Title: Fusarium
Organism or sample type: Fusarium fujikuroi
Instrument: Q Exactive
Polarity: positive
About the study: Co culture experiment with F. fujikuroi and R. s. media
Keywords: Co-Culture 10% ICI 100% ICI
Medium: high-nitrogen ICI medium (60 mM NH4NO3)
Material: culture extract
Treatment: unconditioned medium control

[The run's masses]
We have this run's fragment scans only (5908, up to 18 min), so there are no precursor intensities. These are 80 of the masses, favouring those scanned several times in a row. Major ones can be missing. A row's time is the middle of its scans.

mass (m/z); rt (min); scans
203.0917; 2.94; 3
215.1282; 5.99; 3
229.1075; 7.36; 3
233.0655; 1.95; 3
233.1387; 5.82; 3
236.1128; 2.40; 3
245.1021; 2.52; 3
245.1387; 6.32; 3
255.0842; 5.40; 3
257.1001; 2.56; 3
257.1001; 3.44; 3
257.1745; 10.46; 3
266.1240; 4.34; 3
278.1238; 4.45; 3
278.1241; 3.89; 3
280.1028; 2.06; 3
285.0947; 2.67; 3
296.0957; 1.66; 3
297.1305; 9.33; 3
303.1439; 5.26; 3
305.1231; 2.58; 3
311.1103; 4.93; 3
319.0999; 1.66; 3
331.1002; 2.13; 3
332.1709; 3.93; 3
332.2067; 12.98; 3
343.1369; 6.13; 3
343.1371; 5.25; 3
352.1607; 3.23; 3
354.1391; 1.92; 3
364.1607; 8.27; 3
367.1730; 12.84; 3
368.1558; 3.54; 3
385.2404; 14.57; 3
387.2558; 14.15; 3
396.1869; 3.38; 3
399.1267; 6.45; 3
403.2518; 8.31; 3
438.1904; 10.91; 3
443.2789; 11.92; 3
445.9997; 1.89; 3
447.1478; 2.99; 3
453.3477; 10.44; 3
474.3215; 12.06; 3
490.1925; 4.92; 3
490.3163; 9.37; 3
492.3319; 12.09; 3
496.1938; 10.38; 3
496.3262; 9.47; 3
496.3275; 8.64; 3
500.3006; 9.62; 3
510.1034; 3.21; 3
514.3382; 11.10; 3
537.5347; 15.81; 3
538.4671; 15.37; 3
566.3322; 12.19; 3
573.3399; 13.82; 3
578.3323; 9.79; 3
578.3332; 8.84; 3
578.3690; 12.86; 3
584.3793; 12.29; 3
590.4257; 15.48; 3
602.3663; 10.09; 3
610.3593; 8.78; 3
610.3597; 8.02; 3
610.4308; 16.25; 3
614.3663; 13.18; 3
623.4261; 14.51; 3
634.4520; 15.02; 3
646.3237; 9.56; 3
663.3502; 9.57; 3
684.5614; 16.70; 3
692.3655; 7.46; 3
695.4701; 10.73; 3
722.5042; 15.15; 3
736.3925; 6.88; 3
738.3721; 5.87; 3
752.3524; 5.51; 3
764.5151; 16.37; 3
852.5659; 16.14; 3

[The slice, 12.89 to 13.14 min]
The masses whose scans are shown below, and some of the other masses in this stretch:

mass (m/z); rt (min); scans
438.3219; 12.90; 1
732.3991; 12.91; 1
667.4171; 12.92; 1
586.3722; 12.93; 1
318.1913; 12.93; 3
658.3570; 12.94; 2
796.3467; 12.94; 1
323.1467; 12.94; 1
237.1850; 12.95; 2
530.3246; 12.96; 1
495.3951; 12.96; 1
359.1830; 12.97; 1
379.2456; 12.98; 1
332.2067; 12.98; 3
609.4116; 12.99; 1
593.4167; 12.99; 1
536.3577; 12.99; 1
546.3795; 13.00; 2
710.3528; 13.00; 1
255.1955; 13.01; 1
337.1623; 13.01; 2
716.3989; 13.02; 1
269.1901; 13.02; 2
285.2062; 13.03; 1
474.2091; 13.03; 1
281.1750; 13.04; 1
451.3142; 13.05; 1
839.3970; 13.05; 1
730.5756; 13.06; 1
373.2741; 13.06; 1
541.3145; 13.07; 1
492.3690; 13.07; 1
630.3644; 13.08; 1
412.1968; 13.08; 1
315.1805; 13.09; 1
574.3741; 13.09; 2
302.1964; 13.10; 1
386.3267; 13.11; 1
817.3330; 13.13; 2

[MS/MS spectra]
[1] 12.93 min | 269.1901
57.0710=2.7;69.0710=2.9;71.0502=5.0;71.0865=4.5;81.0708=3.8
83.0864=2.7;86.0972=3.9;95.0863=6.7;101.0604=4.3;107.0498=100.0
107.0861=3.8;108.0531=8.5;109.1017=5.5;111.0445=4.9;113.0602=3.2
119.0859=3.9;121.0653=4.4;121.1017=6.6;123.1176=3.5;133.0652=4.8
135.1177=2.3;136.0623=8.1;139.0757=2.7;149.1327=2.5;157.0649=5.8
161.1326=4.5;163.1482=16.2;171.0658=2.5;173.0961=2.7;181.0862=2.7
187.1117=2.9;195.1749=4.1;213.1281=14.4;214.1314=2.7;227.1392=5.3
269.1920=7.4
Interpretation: The ion is C19H25O+. (p = 0.99).
Peak assignments:
269.1920 = C19H25O+ precursor
213.1281 = C15H17O+ loss of C4H8
163.1482 = C12H19+ loss of C7H6O
161.1326 = C12H17+ loss of C7H8O
157.0649 = C11H9O+ loss of C8H16
133.0652 = C9H9O+ loss of C10H16
121.1017 = C9H13+ loss of C10H12O
121.0653 = C8H9O+ loss of C11H16
109.1017 = C8H13+ loss of C11H12O
107.0498 = C7H7O+ loss of C12H18
95.0863 = C7H11+ loss of C12H14O
71.0865 = C5H11+ loss of C14H14O
71.0502 = C4H7O+ loss of C15H18

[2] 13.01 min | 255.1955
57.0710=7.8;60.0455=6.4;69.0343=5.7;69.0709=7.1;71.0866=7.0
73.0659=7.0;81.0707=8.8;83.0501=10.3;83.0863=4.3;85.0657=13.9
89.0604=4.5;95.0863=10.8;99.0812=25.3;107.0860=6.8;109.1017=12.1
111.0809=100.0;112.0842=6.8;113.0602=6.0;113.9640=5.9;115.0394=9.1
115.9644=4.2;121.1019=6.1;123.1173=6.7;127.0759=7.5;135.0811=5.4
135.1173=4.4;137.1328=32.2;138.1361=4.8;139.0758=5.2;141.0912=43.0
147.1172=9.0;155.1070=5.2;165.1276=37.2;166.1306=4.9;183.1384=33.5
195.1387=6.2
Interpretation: Likely formula C15H26O3 ([M+H]+, ion C15H27O3+). (p = 0.94).
Peak assignments:
195.1387 = C12H19O2+ loss of C3H8O
183.1384 = C11H19O2+ loss of C4H8O
165.1276 = C11H17O+ loss of C4H10O2
155.1070 = C9H15O2+ loss of C6H12O
141.0912 = C8H13O2+ loss of C7H14O
139.0758 = C8H11O2+ loss of C7H16O
137.1328 = C10H17+ loss of C5H10O3
135.1173 = C10H15+ loss of C5H12O3
135.0811 = C9H11O+
127.0759 = C7H11O2+ loss of C8H16O
123.1173 = C9H15+ loss of C6H12O3
121.1019 = C9H13+ loss of C6H14O3
115.0394 = C5H7O3+ loss of C10H20
113.0602 = C6H9O2+ loss of C9H18O
111.0809 = C7H11O+ loss of C8H16O2
109.1017 = C8H13+ loss of C7H14O3
107.0860 = C8H11+ loss of C7H16O3
99.0812 = C6H11O+ loss of C9H16O2
95.0863 = C7H11+ loss of C8H16O3
85.0657 = C5H9O+ loss of C10H18O2
83.0863 = C6H11+ loss of C9H16O3
83.0501 = C5H7O+ loss of C10H20O2
81.0707 = C6H9+ loss of C9H18O3
73.0659 = C4H9O+ loss of C11H18O2
71.0866 = C5H11+ loss of C10H16O3
69.0709 = C5H9+ loss of C10H18O3
69.0343 = C4H5O+ loss of C11H22O2
57.0710 = C4H9+ loss of C11H18O3

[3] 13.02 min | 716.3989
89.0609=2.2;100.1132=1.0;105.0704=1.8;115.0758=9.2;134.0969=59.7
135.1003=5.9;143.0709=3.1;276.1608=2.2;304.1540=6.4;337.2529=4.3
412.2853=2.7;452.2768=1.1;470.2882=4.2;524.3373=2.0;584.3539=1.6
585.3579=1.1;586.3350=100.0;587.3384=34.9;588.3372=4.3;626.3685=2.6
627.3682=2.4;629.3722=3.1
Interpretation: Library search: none. Candidate ion formulas, none certain: C39H58NO11+ 0.32. Low-mass fragments fit 134.0969 C9H12N+.

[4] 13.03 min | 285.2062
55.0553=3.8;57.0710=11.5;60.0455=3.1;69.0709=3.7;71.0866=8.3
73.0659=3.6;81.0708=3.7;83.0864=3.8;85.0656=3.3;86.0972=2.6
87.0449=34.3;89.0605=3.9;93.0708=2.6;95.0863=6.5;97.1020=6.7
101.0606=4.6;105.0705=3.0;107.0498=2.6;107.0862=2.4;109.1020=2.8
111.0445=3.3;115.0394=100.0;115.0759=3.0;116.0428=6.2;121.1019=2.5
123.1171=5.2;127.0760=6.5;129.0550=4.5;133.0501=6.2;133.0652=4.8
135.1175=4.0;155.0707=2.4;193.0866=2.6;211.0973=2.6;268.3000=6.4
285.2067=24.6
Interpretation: Likely formula C16H28O4 ([M+H]+, ion C16H29O4+). (p = 0.83).
Peak assignments:
285.2067 = C16H29O4+ precursor
135.1175 = C10H15+ loss of C6H14O4
133.0652 = C9H9O+
133.0501 = C5H9O4+ loss of C11H20
129.0550 = C6H9O3+ loss of C10H20O
127.0760 = C7H11O2+ loss of C9H18O2
123.1171 = C9H15+ loss of C7H14O4
115.0394 = C5H7O3+ loss of C11H22O
101.0606 = C5H9O2+ loss of C11H20O2
97.1020 = C7H13+ loss of C9H16O4
95.0863 = C7H11+ loss of C9H18O4
87.0449 = C4H7O2+ loss of C12H22O2
71.0866 = C5H11+
57.0710 = C4H9+

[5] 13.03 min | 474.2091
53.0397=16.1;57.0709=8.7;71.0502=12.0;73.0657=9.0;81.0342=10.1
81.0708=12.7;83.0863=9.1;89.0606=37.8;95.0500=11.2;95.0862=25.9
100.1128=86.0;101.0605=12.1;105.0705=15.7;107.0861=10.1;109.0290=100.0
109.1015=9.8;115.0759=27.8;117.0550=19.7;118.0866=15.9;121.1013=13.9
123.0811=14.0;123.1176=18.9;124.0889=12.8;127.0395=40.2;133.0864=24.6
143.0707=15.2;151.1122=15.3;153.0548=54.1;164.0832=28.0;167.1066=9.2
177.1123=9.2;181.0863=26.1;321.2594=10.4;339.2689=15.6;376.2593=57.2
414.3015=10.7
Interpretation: Best ion formula, uncertain: C24H29N5NaO4+. This spectrum alone may not be enough to confirm it. (p = 0.55).
Peak assignments:
181.0863 = C10H13O3+
167.1066 = C10H15O2+
164.0832 = C8H10N3O+
153.0548 = C8H9O3+
151.1122 = C10H15O+
127.0395 = C6H7O3+
123.1176 = C9H15+
123.0811 = C8H11O+
121.1013 = C9H13+
118.0866 = C5H12NO2+
117.0550 = C5H9O3+
115.0759 = C6H11O2+
109.1015 = C8H13+
109.0290 = C6H5O2+
107.0861 = C8H11+
105.0705 = C8H9+
101.0605 = C5H9O2+
100.1128 = C6H14N+
95.0862 = C7H11+
95.0500 = C6H7O+
83.0863 = C6H11+
81.0708 = C6H9+
81.0342 = C5H5O+
73.0657 = C4H9O+
71.0502 = C4H7O+
57.0709 = C4H9+
53.0397 = C4H5+

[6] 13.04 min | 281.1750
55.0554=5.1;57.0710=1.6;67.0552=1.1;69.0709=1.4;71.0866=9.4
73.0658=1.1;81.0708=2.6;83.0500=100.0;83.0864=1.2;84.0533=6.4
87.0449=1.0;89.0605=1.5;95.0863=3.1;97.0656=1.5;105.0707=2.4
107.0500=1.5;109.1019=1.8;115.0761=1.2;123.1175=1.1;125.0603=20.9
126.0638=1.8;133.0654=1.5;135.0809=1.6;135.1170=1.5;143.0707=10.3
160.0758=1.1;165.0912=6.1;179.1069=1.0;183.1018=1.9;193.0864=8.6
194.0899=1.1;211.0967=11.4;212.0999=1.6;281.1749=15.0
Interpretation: The ion is C16H25O4+. (p = 1.00).
Peak assignments:
281.1749 = C16H25O4+ precursor
211.0967 = C11H15O4+ loss of C5H10
193.0864 = C11H13O3+ loss of C5H12O
165.0912 = C10H13O2+ loss of C6H12O2
125.0603 = C7H9O2+ loss of C9H16O2
83.0500 = C5H7O+ loss of C11H18O3
71.0866 = C5H11+
55.0554 = C4H7+

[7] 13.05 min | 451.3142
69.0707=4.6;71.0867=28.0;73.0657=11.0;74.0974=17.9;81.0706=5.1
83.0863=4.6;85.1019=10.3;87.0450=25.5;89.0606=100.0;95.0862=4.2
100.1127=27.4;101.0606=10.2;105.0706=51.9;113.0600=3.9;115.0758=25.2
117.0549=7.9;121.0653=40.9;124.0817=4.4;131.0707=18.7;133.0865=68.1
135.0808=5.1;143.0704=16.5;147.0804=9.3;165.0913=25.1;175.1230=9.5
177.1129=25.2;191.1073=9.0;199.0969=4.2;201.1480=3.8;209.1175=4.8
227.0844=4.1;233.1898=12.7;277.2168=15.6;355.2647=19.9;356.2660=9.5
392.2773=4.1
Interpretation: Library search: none. Candidate ion formulas, none certain: C25H43N2O5+ 0.13. Low-mass fragments fit 133.0865 C6H13O3+, 117.0549 C5H9O3+, 105.0706 C8H9+, 101.0606 C5H9O2+, 100.1127 C6H14N+, 89.0606 C4H9O2+, 87.0450 C4H7O2+, 85.1019 C6H13+, 81.0706 C6H9+, 74.0974 C4H12N+, 73.0657 C4H9O+, 71.0867 C5H11+. Commonly read as 133.0865 (polyethylene glycol unit), 89.0606 (polyethylene glycol unit), though other structures fit.

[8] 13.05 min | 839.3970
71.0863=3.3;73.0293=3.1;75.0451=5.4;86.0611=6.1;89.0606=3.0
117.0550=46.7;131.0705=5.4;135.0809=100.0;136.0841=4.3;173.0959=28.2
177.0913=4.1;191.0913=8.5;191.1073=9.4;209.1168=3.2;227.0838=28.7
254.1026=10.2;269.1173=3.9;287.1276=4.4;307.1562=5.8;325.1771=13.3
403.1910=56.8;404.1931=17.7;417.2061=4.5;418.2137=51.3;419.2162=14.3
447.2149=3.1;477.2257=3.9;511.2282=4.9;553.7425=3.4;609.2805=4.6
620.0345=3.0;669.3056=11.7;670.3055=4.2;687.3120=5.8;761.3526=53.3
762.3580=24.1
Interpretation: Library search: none. No formula scored well. Mass differences fit C6H6 to 761.3526. Low-mass fragments fit 117.0550 C5H9O3+, 86.0611 C4H8NO+, 75.0451 C3H7O2+.

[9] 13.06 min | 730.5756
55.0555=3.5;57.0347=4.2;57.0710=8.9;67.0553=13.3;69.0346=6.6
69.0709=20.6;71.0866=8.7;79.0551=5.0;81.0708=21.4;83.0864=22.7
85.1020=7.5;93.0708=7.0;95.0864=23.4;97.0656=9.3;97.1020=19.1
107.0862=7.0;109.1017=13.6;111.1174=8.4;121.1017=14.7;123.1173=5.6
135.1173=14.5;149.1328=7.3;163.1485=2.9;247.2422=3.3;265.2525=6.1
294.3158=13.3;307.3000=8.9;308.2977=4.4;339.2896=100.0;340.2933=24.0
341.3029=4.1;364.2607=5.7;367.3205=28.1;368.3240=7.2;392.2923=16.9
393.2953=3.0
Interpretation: The ion is C41H81NO7P+. (p = 1.00). Likely class: Glycerophospholipids.
Peak assignments:
392.2923 = C20H43NO4P+
367.3205 = C23H43O3+
364.2607 = C18H39NO4P+
339.2896 = C21H39O3+
308.2977 = C20H38NO+
307.3000 = C21H39O+
294.3158 = C20H40N+
265.2525 = C18H33O+
149.1328 = C11H17+
135.1173 = C10H15+
123.1173 = C9H15+
121.1017 = C9H13+
111.1174 = C8H15+
109.1017 = C8H13+
107.0862 = C8H11+
97.1020 = C7H13+
97.0656 = C6H9O+
95.0864 = C7H11+
93.0708 = C7H9+
85.1020 = C6H13+
83.0864 = C6H11+
81.0708 = C6H9+
79.0551 = C6H7+
71.0866 = C5H11+
69.0709 = C5H9+
69.0346 = C4H5O+
67.0553 = C5H7+
57.0710 = C4H9+
57.0347 = C3H5O+

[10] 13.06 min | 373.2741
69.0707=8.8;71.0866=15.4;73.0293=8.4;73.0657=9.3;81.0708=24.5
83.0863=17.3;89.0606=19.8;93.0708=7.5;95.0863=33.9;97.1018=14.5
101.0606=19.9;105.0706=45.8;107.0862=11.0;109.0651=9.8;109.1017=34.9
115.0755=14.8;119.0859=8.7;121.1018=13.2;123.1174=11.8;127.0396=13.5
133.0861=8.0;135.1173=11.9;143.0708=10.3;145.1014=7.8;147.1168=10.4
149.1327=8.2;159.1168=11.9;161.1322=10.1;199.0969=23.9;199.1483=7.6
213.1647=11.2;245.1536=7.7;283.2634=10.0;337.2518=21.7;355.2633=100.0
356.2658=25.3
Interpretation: The ion is C24H37O3+. (p = 1.00). Likely class: Steroids and steroid derivatives.
Peak assignments:
355.2633 = C24H35O2+ loss of H2O
245.1536 = C16H21O2+ loss of C8H16O
213.1647 = C16H21+ loss of C8H16O3
199.1483 = C15H19+ loss of C9H18O3
161.1322 = C12H17+
159.1168 = C12H15+
149.1327 = C11H17+
147.1168 = C11H15+
145.1014 = C11H13+
135.1173 = C10H15+
127.0396 = C6H7O3+
123.1174 = C9H15+
121.1018 = C9H13+
119.0859 = C9H11+
115.0755 = C6H11O2+
109.1017 = C8H13+
109.0651 = C7H9O+
107.0862 = C8H11+
105.0706 = C8H9+
101.0606 = C5H9O2+
97.1018 = C7H13+
95.0863 = C7H11+
93.0708 = C7H9+
83.0863 = C6H11+
81.0708 = C6H9+
73.0657 = C4H9O+
73.0293 = C3H5O2+
71.0866 = C5H11+
69.0707 = C5H9+

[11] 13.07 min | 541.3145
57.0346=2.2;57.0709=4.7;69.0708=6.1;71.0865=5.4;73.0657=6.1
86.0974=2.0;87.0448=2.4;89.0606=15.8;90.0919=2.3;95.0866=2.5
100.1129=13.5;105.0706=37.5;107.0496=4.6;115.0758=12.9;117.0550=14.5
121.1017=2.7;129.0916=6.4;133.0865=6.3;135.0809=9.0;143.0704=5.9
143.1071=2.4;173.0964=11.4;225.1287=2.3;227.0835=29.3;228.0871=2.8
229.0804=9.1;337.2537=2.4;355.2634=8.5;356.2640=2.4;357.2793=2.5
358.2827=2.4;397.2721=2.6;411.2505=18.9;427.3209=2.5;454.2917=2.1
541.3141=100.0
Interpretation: Likely formula C30H46O7 ([M+Na]+, ion C30H46NaO7+). A better scan would help confirm this. (p = 0.73).
Candidates for C30H46O7 [M+Na]+, with the chance of each:
Cucurbitacin F, CC(C)(O)C=CC(=O)C(C)(O)C1C(O)CC2(C)C3CC=C4C(CC(O)C(O)C4(C)C)C3(C)C(=O)CC12C: 11%
not listed: 89%
Peak assignments:
541.3141 = C30H46NaO7+ precursor
411.2505 = C24H36NaO4+ loss of C6H10O3
397.2721 = C24H38NaO3+ loss of C6H8O4
337.2537 = C24H33O+
225.1287 = C16H17O+
173.0964 = C12H13O+
143.1071 = C8H15O2+
135.0809 = C9H11O+
129.0916 = C7H13O2+
121.1017 = C9H13+
117.0550 = C5H9O3+
115.0758 = C6H11O2+
107.0496 = C7H7O+
105.0706 = C8H9+
95.0866 = C7H11+
87.0448 = C4H7O2+
73.0657 = C4H9O+
71.0865 = C5H11+
69.0708 = C5H9+
57.0709 = C4H9+
57.0346 = C3H5O+

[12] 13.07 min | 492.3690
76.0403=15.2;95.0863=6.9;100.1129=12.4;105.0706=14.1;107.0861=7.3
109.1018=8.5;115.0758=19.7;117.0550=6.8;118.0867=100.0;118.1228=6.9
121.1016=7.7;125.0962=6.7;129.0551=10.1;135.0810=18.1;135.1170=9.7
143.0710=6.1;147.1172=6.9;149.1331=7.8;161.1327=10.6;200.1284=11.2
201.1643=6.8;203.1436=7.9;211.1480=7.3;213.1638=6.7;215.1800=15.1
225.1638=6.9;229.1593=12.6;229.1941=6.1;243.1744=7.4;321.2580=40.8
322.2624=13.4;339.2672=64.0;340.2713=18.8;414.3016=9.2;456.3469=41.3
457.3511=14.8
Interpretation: Likely formula C29H49NO5 ([M+H]+, ion C29H50NO5+). (p = 0.99). Likely class: Steroids and steroid derivatives.
Peak assignments:
456.3469 = C29H46NO3+ loss of 2 H2O
414.3016 = C26H40NO3+
243.1744 = C17H23O+
229.1593 = C16H21O+
225.1638 = C17H21+
215.1800 = C16H23+
213.1638 = C16H21+
211.1480 = C16H19+
203.1436 = C14H19O+
201.1643 = C15H21+
200.1284 = C10H18NO3+
161.1327 = C12H17+
149.1331 = C11H17+
147.1172 = C11H15+
135.1170 = C10H15+
135.0810 = C9H11O+
129.0551 = C6H9O3+
125.0962 = C8H13O+
121.1016 = C9H13+
118.1228 = C6H16NO+
118.0867 = C5H12NO2+
117.0550 = C5H9O3+
115.0758 = C6H11O2+
109.1018 = C8H13+
107.0861 = C8H11+
105.0706 = C8H9+
100.1129 = C6H14N+
95.0863 = C7H11+
76.0403 = C2H6NO2+

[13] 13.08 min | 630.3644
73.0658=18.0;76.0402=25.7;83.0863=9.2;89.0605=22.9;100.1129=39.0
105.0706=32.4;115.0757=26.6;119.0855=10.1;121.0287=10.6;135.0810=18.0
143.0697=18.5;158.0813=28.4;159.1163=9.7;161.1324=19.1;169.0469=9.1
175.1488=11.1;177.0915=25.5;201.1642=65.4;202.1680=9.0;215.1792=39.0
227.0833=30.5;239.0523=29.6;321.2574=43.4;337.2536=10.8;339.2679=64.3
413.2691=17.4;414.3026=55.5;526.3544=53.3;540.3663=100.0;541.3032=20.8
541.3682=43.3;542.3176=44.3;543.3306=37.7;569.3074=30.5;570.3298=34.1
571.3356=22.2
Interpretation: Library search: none. No formula scored well. Low-mass fragments fit 161.1324 C12H17+, 135.0810 C9H11O+, 119.0855 C9H11+, 105.0706 C8H9+, 100.1129 C6H14N+, 89.0605 C4H9O2+, 83.0863 C6H11+, 76.0402 C2H6NO2+, 73.0658 C4H9O+. Commonly read as 89.0605 (polyethylene glycol unit), though other structures fit.

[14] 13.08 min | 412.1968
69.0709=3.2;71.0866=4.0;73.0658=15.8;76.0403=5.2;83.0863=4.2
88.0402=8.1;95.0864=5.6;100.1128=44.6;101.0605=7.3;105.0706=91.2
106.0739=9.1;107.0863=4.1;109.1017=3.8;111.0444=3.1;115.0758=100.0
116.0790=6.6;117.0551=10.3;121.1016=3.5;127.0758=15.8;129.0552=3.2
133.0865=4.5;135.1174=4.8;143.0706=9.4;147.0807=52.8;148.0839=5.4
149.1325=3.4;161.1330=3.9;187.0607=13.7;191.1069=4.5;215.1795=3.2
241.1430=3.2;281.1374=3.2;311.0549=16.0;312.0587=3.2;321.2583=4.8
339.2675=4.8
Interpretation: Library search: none. Candidate ion formulas, none certain: C20H30NO8+ 0.69. If C20H30NO8+: assigned product ions: 191.1069 C12H15O2+, 187.0607 C8H11O5+, 147.0807 C10H11O+, 135.1174 C10H15+, 133.0865 C6H13O3+, 127.0758 C7H11O2+, 117.0551 C5H9O3+, 115.0758 C6H11O2+, 107.0863 C8H11+, 105.0706 C8H9+, 101.0605 C5H9O2+, 95.0864 C7H11+, 83.0863 C6H11+, 73.0658 C4H9O+, 71.0866 C5H11+.

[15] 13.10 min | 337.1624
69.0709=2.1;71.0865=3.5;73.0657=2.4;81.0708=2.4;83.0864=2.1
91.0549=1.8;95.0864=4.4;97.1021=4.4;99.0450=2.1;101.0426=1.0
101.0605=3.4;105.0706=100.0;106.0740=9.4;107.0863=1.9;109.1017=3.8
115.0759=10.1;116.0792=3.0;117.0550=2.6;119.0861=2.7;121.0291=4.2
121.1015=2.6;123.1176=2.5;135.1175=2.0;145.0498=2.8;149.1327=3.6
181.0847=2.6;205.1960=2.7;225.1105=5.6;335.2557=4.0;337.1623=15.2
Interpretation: Best ion formula, uncertain: C16H26NaO6+. A better scan would help confirm this. (p = 0.73).
Peak assignments:
337.1623 = C16H26NaO6+ precursor
225.1105 = C10H18NaO4+ loss of C6H8O2
121.0291 = C7H5O2+
115.0759 = C6H11O2+
105.0706 = C8H9+
97.1021 = C7H13+
95.0864 = C7H11+

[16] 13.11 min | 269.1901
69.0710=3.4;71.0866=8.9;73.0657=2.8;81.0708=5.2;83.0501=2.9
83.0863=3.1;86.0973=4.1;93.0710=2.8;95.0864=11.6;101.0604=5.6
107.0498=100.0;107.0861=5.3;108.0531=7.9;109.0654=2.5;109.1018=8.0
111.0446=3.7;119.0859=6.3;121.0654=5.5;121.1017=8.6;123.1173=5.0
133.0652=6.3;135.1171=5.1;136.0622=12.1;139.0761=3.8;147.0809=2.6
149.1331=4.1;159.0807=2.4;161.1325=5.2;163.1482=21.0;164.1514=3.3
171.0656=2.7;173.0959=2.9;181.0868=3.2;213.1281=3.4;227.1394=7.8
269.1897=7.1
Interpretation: The ion is C19H25O+. (p = 0.99).
Peak assignments:
269.1897 = C19H25O+ precursor
163.1482 = C12H19+ loss of C7H6O
161.1325 = C12H17+ loss of C7H8O
149.1331 = C11H17+ loss of C8H8O
135.1171 = C10H15+ loss of C9H10O
133.0652 = C9H9O+ loss of C10H16
123.1173 = C9H15+ loss of C10H10O
121.1017 = C9H13+ loss of C10H12O
121.0654 = C8H9O+ loss of C11H16
119.0859 = C9H11+ loss of C10H14O
109.1018 = C8H13+ loss of C11H12O
107.0861 = C8H11+ loss of C11H14O
107.0498 = C7H7O+ loss of C12H18
95.0864 = C7H11+ loss of C12H14O
81.0708 = C6H9+ loss of C13H16O
71.0866 = C5H11+ loss of C14H14O

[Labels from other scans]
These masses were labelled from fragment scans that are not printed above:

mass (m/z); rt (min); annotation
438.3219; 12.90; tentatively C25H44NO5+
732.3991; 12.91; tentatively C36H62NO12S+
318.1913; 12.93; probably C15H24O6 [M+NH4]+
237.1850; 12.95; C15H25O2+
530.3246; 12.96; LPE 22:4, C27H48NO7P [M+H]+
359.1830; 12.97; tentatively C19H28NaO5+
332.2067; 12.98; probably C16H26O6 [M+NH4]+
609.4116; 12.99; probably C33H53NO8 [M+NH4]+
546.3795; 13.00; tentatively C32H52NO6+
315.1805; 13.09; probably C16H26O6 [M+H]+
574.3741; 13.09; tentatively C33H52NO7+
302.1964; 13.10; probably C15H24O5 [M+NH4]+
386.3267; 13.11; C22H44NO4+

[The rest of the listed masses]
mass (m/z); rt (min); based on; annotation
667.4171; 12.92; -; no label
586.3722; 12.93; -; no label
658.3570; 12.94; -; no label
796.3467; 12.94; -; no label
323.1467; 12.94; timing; probably [M+Na]+ of the molecule that gives 318.1913 (C15H24O6)
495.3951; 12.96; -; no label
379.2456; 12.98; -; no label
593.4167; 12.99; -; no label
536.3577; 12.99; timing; probably [M+NH4]+ of the molecule that gives 541.3145 (C30H46O7)
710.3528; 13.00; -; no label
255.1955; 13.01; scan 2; probably C15H26O3 [M+H]+
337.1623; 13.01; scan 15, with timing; probably [M+Na]+ of the molecule that gives 315.1805 (C16H26O6)
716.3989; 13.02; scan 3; no label
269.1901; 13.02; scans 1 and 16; C19H25O+
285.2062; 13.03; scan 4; probably C16H28O4 [M+H]+
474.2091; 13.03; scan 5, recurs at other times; tentatively C24H29N5NaO4+ (perhaps background, or a peak's tail)
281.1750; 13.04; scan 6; C16H25O4+
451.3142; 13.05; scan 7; no label
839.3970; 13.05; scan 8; no label
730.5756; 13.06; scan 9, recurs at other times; C41H81NO7P+ (perhaps background, or a peak's tail)
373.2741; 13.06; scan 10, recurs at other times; C24H37O3+ (perhaps background, or a peak's tail)
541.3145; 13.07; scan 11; probably C30H46O7 [M+Na]+
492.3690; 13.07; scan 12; probably C29H49NO5 [M+H]+
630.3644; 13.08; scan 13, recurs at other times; no label (perhaps background, or a peak's tail)
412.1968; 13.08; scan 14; no label
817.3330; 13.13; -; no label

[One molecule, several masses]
- At 12.93 min, 2 masses probably come from one molecule, C15H24O6: 318.1913 [M+NH4]+ and 323.1467 [M+Na]+.
- At 13.07 min, 2 masses probably come from one molecule, C30H46O7: 541.3145 [M+Na]+ and 536.3577 [M+NH4]+.
- At 13.09 min, 2 masses probably come from one molecule, C16H26O6: 315.1805 [M+H]+ and 337.1623 [M+Na]+.